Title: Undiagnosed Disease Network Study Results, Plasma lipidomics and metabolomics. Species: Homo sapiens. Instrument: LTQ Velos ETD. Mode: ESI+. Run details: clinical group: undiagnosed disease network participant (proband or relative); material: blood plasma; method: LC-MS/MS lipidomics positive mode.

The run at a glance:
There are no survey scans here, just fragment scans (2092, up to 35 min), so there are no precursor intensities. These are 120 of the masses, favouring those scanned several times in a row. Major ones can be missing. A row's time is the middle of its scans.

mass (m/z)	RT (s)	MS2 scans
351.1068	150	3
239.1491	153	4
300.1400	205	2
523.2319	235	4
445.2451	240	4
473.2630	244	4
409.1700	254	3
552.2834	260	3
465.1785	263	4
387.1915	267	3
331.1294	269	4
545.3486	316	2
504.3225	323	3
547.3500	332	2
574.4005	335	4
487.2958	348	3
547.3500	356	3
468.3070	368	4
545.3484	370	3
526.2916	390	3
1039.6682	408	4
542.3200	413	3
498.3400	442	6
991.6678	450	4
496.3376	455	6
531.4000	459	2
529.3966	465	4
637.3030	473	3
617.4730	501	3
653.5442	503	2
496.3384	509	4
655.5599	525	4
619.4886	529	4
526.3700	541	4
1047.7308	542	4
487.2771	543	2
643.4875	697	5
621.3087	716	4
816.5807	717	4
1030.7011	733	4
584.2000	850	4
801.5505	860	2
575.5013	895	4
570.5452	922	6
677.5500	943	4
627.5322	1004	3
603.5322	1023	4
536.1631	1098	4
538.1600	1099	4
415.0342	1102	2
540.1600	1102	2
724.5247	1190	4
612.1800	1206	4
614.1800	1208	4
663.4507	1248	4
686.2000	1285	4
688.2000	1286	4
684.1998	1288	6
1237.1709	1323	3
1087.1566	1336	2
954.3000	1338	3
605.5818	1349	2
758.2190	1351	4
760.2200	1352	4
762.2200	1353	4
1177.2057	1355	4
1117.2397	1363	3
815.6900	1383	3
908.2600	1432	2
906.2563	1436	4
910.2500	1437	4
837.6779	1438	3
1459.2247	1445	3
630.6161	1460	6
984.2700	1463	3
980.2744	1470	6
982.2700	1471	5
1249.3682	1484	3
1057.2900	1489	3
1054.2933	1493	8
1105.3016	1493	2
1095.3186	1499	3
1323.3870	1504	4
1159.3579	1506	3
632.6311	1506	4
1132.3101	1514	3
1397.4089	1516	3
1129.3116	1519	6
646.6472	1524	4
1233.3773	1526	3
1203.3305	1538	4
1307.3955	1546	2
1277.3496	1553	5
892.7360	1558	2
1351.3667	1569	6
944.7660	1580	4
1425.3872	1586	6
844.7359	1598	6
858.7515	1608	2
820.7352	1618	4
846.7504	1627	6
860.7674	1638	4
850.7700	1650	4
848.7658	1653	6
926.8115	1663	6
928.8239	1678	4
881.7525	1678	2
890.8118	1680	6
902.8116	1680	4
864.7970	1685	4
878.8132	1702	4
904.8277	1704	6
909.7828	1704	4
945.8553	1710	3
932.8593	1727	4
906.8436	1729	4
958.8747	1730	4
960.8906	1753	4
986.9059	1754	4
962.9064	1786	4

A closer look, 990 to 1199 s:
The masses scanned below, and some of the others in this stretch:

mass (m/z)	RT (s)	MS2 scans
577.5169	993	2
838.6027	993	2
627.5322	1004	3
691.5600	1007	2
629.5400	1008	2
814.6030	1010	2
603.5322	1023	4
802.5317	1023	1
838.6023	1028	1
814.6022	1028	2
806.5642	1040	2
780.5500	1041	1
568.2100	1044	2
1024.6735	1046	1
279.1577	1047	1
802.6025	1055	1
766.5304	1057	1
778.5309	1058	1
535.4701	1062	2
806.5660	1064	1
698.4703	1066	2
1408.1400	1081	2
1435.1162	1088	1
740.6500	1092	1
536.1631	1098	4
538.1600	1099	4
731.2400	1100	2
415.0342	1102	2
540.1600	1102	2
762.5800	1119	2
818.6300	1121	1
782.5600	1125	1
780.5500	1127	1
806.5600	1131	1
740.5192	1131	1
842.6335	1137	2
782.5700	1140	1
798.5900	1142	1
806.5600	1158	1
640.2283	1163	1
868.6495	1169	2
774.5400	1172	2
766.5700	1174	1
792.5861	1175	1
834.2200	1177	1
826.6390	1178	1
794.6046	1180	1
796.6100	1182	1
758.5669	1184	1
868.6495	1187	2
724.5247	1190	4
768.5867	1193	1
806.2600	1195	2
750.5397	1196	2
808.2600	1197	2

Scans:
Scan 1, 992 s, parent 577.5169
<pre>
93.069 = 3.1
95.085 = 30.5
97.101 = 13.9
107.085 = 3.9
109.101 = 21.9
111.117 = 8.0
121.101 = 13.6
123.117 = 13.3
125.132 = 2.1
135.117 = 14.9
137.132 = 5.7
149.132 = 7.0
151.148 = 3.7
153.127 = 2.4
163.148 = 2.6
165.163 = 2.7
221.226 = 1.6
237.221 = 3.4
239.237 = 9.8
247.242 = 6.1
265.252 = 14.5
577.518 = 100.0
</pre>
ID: Ion formula C37H69O4+; adduct and structure open. Class: Glycerolipids.
Fragment ions: 93.069 C7H9+; 95.085 C7H11+; 97.101 C7H13+; 107.085 C8H11+; 109.101 C8H13+; 111.117 C8H15+; 121.101 C9H13+; 123.117 C9H15+; 125.132 C9H17+; 135.117 C10H15+; 137.132 C10H17+; 149.132 C11H17+; 151.148 C11H19+; 153.127 C10H17O+; 163.148 C12H19+; 165.163 C12H21+; 221.226 C16H29+; 237.221 C16H29O+; 239.237 C16H31O+; 247.242 C18H31+; 265.252 C18H33O+; 577.518 precursor

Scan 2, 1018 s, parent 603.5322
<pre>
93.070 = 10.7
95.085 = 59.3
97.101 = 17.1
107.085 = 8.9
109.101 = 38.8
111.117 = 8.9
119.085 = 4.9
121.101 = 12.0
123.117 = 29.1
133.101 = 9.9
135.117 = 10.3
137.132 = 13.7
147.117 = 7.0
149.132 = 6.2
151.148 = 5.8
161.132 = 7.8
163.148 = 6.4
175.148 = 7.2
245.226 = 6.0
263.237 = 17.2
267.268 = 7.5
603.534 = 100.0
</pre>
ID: Likely formula C39H72O5 ([M+H-H2O]+, ion C39H71O4+). Class: Glycerolipids.
Fragment ions: 93.070 C7H9+; 95.085 C7H11+; 97.101 C7H13+; 107.085 C8H11+; 109.101 C8H13+; 111.117 C8H15+; 119.085 C9H11+; 121.101 C9H13+; 123.117 C9H15+; 133.101 C10H13+; 135.117 C10H15+; 137.132 C10H17+; 147.117 C11H15+; 149.132 C11H17+; 151.148 C11H19+; 161.132 C12H17+; 163.148 C12H19+; 175.148 C13H19+; 245.226 C18H29+; 263.237 C18H31O+; 267.268 C18H35O+; 603.534 precursor

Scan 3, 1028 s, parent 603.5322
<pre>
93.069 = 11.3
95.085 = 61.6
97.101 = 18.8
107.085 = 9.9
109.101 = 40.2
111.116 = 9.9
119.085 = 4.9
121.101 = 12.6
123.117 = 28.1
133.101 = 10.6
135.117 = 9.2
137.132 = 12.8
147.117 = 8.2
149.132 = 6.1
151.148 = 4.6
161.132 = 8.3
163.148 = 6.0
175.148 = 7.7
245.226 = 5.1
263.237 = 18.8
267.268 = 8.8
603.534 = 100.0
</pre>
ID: Likely formula C39H72O5 ([M+H-H2O]+, ion C39H71O4+). Class: Glycerolipids.
Fragment ions: 93.069 C7H9+; 95.085 C7H11+; 97.101 C7H13+; 107.085 C8H11+; 109.101 C8H13+; 111.116 C8H15+; 119.085 C9H11+; 121.101 C9H13+; 123.117 C9H15+; 133.101 C10H13+; 135.117 C10H15+; 137.132 C10H17+; 147.117 C11H15+; 149.132 C11H17+; 151.148 C11H19+; 161.132 C12H17+; 163.148 C12H19+; 175.148 C13H19+; 245.226 C18H29+; 263.237 C18H31O+; 267.268 C18H35O+; 603.534 precursor

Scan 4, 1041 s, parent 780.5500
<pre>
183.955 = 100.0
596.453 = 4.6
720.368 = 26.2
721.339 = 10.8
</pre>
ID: Tentative composition C44H79NO8P+. Class: Glycerophospholipids.

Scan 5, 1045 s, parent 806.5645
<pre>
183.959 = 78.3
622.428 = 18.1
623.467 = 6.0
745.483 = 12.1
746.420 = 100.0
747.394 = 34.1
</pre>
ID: Tentative composition C46H81NO8P+. Much of the strong signal is not assigned to this ion.

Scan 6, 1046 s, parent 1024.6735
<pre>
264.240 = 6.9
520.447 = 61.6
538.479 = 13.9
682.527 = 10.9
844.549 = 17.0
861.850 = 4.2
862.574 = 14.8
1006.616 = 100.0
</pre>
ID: Tentative composition C52H98NO18+. This scan alone may not settle the call. Much of the strong signal is not assigned to this ion.

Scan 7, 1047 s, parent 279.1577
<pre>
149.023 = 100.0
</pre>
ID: Likely formula C16H22O4 ([M+H]+, ion C16H23O4+). Class: Benzene and substituted derivatives.
Fragment ions: 149.023 C8H5O3+

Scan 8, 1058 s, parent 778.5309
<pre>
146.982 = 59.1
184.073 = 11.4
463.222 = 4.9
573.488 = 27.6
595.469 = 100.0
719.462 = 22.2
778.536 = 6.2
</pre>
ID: Tentative composition C42H78NNaO8P+. Class: Glycerophospholipids.
Fragment ions: 146.982 C2H5NaO4P+; 463.222 C23H37NaO6P+; 719.462 C39H69NaO8P+; 778.536 precursor

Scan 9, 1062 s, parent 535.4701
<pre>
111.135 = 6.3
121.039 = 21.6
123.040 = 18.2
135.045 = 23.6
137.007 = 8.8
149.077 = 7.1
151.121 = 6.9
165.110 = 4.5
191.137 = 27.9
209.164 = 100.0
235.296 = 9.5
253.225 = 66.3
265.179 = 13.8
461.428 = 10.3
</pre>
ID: Ion formula C34H63O4+; adduct and structure open. This scan alone may not settle the call. Much of the strong signal is not assigned to this ion.

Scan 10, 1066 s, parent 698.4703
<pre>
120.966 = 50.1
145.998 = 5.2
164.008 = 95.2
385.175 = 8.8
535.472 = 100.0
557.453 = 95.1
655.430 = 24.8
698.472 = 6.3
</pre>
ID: Likely formula C36H70NO8P ([M+Na]+, ion C36H70NNaO8P+). Class: Glycerophospholipids.
Fragment ions: 145.998 C2H6NNaO3P+; 164.008 C2H8NNaO4P+; 385.175 C17H31NaO6P+; 557.453 C34H62NaO4+; 655.430 C34H65NaO8P+; 698.472 precursor

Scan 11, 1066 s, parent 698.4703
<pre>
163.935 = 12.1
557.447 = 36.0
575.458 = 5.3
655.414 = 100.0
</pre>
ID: Likely formula C36H70NO8P ([M+Na]+, ion C36H70NNaO8P+). Class: Glycerophospholipids. This scan alone may not settle the call.
Fragment ions: 575.458 C34H65NaO3P+

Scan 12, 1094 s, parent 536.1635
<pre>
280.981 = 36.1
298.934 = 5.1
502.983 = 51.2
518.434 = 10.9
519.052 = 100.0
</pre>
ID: Reads as siloxane background ion. This scan alone may not settle the call.

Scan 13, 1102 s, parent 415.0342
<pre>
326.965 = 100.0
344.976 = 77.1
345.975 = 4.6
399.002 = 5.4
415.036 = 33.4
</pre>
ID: Reads as inorganic or metal-containing ion.

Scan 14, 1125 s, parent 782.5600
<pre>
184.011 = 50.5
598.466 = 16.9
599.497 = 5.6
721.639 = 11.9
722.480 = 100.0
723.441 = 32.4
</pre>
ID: Tentative composition C42H82NNaO8P+. This scan alone may not settle the call.

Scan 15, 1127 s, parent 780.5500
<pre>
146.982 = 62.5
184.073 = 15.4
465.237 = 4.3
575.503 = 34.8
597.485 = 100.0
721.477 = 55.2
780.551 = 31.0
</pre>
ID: Likely formula C42H80NO8P ([M+Na]+, ion C42H80NNaO8P+). Class: Glycerophospholipids.
Fragment ions: 146.982 C2H5NaO4P+; 465.237 C23H39NaO6P+; 721.477 C39H71NaO8P+; 780.551 precursor

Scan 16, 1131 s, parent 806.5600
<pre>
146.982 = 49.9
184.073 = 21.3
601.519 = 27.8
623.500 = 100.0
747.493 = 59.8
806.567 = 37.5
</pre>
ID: Tentative composition C44H82NNaO8P+. Class: Glycerophospholipids. This scan alone may not settle the call.
Fragment ions: 146.982 C2H5NaO4P+; 747.493 C41H73NaO8P+; 806.567 precursor

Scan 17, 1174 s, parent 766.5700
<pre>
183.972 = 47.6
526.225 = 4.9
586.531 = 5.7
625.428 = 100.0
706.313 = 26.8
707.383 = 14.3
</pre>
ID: Tentative composition C44H81NO7P+. This scan alone may not settle the call.

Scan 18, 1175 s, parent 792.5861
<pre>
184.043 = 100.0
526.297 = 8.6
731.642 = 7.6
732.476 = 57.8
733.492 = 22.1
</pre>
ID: Tentative composition C46H83NO7P+.

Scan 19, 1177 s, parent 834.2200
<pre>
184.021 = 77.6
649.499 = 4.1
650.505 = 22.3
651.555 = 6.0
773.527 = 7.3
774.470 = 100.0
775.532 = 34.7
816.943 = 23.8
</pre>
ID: Reads as siloxane background ion. This scan alone may not settle the call.

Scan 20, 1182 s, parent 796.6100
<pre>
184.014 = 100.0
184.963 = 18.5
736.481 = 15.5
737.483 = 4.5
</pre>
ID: Tentative composition C46H85NO7P+. The selected precursor is its M+2 isotope peak.

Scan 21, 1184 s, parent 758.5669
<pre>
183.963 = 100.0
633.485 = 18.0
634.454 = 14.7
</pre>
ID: Tentative composition C42H81NO8P+. This scan alone may not settle the call.
Fragment ions: 183.963 C2H3NO7P+; 633.485 C35H70O7P+

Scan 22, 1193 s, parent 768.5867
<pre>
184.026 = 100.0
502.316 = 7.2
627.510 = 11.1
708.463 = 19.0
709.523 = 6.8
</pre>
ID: Tentative composition C44H83NO7P+.

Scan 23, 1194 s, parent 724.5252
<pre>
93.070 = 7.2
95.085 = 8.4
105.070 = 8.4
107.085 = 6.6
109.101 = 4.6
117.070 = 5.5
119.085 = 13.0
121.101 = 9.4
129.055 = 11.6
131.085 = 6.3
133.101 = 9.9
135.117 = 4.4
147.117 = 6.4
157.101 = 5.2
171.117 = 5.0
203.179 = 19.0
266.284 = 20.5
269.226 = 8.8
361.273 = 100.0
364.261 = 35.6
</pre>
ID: Ion formula C41H75NO7P+; adduct and structure open. Class: Glycerophospholipids.
Fragment ions: 93.070 C7H9+; 95.085 C7H11+; 105.070 C8H9+; 107.085 C8H11+; 109.101 C8H13+; 117.070 C9H9+; 119.085 C9H11+; 121.101 C9H13+; 129.055 C6H9O3+; 131.085 C10H11+; 133.101 C10H13+; 135.117 C10H15+; 147.117 C11H15+; 157.101 C12H13+; 171.117 C13H15+; 203.179 C15H23+; 266.284 C18H36N+; 269.226 C20H29+; 361.273 C23H37O3+

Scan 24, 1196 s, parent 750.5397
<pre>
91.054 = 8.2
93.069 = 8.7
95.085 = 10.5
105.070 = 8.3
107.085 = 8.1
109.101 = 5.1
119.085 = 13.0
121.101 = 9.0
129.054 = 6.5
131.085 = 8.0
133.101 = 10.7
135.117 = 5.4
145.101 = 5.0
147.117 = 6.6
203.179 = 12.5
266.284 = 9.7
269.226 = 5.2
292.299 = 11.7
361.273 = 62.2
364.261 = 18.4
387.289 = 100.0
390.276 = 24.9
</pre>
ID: Ion formula C43H77NO7P+; adduct and structure open. Class: Glycerophospholipids.
Fragment ions: 91.054 C7H7+; 93.069 C7H9+; 95.085 C7H11+; 105.070 C8H9+; 107.085 C8H11+; 109.101 C8H13+; 119.085 C9H11+; 121.101 C9H13+; 129.054 C6H9O3+; 131.085 C10H11+; 133.101 C10H13+; 135.117 C10H15+; 145.101 C11H13+; 147.117 C11H15+; 203.179 C15H23+; 266.284 C18H36N+; 269.226 C20H29+; 292.299 C20H38N+; 361.273 C23H37O3+; 387.289 C25H39O3+

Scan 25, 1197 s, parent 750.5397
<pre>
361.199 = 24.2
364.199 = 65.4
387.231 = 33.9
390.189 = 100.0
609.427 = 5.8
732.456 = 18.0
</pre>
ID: Ion formula C43H77NO7P+; adduct and structure open. This scan alone may not settle the call.

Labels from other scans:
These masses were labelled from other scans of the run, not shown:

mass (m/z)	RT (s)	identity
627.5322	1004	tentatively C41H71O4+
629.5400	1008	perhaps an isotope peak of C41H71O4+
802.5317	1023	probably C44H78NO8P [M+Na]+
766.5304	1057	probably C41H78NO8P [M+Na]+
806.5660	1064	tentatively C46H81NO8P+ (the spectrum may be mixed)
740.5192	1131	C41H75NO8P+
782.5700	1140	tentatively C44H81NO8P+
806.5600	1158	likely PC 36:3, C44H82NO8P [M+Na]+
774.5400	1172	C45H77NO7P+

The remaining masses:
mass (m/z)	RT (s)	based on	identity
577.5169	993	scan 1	C37H69O4+
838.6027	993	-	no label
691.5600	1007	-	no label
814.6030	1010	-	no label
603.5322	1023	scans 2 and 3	probably C39H72O5 [M+H-H2O]+
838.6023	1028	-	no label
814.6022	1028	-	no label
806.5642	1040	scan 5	tentatively C46H81NO8P+ (the spectrum may be mixed)
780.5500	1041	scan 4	tentatively C44H79NO8P+
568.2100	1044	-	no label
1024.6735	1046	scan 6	tentatively C52H98NO18+ (the spectrum may be mixed)
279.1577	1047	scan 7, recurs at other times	probably C16H22O4 [M+H]+ (perhaps background, or a peak's tail)
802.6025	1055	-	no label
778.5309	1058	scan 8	tentatively C42H78NNaO8P+
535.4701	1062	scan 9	probably C34H63O4+ (the spectrum may be mixed)
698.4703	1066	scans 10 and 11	probably C36H70NO8P [M+Na]+
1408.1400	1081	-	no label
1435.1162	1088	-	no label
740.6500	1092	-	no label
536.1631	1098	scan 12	probably a siloxane background ion
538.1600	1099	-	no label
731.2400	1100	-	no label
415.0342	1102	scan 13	probably an inorganic or metal-containing ion
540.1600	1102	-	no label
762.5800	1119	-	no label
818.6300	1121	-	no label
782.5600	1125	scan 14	tentatively C42H82NNaO8P+
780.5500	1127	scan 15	probably C42H80NO8P [M+Na]+
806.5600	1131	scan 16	tentatively C44H82NNaO8P+
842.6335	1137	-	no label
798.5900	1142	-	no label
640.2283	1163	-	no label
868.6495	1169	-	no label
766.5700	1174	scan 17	tentatively C44H81NO7P+
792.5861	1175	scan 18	tentatively C46H83NO7P+
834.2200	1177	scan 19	probably a siloxane background ion
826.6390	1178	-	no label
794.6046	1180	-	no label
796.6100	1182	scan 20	perhaps an isotope peak of C46H85NO7P+
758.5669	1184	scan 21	tentatively C42H81NO8P+
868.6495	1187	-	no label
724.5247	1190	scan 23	C41H75NO7P+
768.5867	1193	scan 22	tentatively C44H83NO7P+
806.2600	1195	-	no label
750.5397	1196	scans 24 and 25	C43H77NO7P+
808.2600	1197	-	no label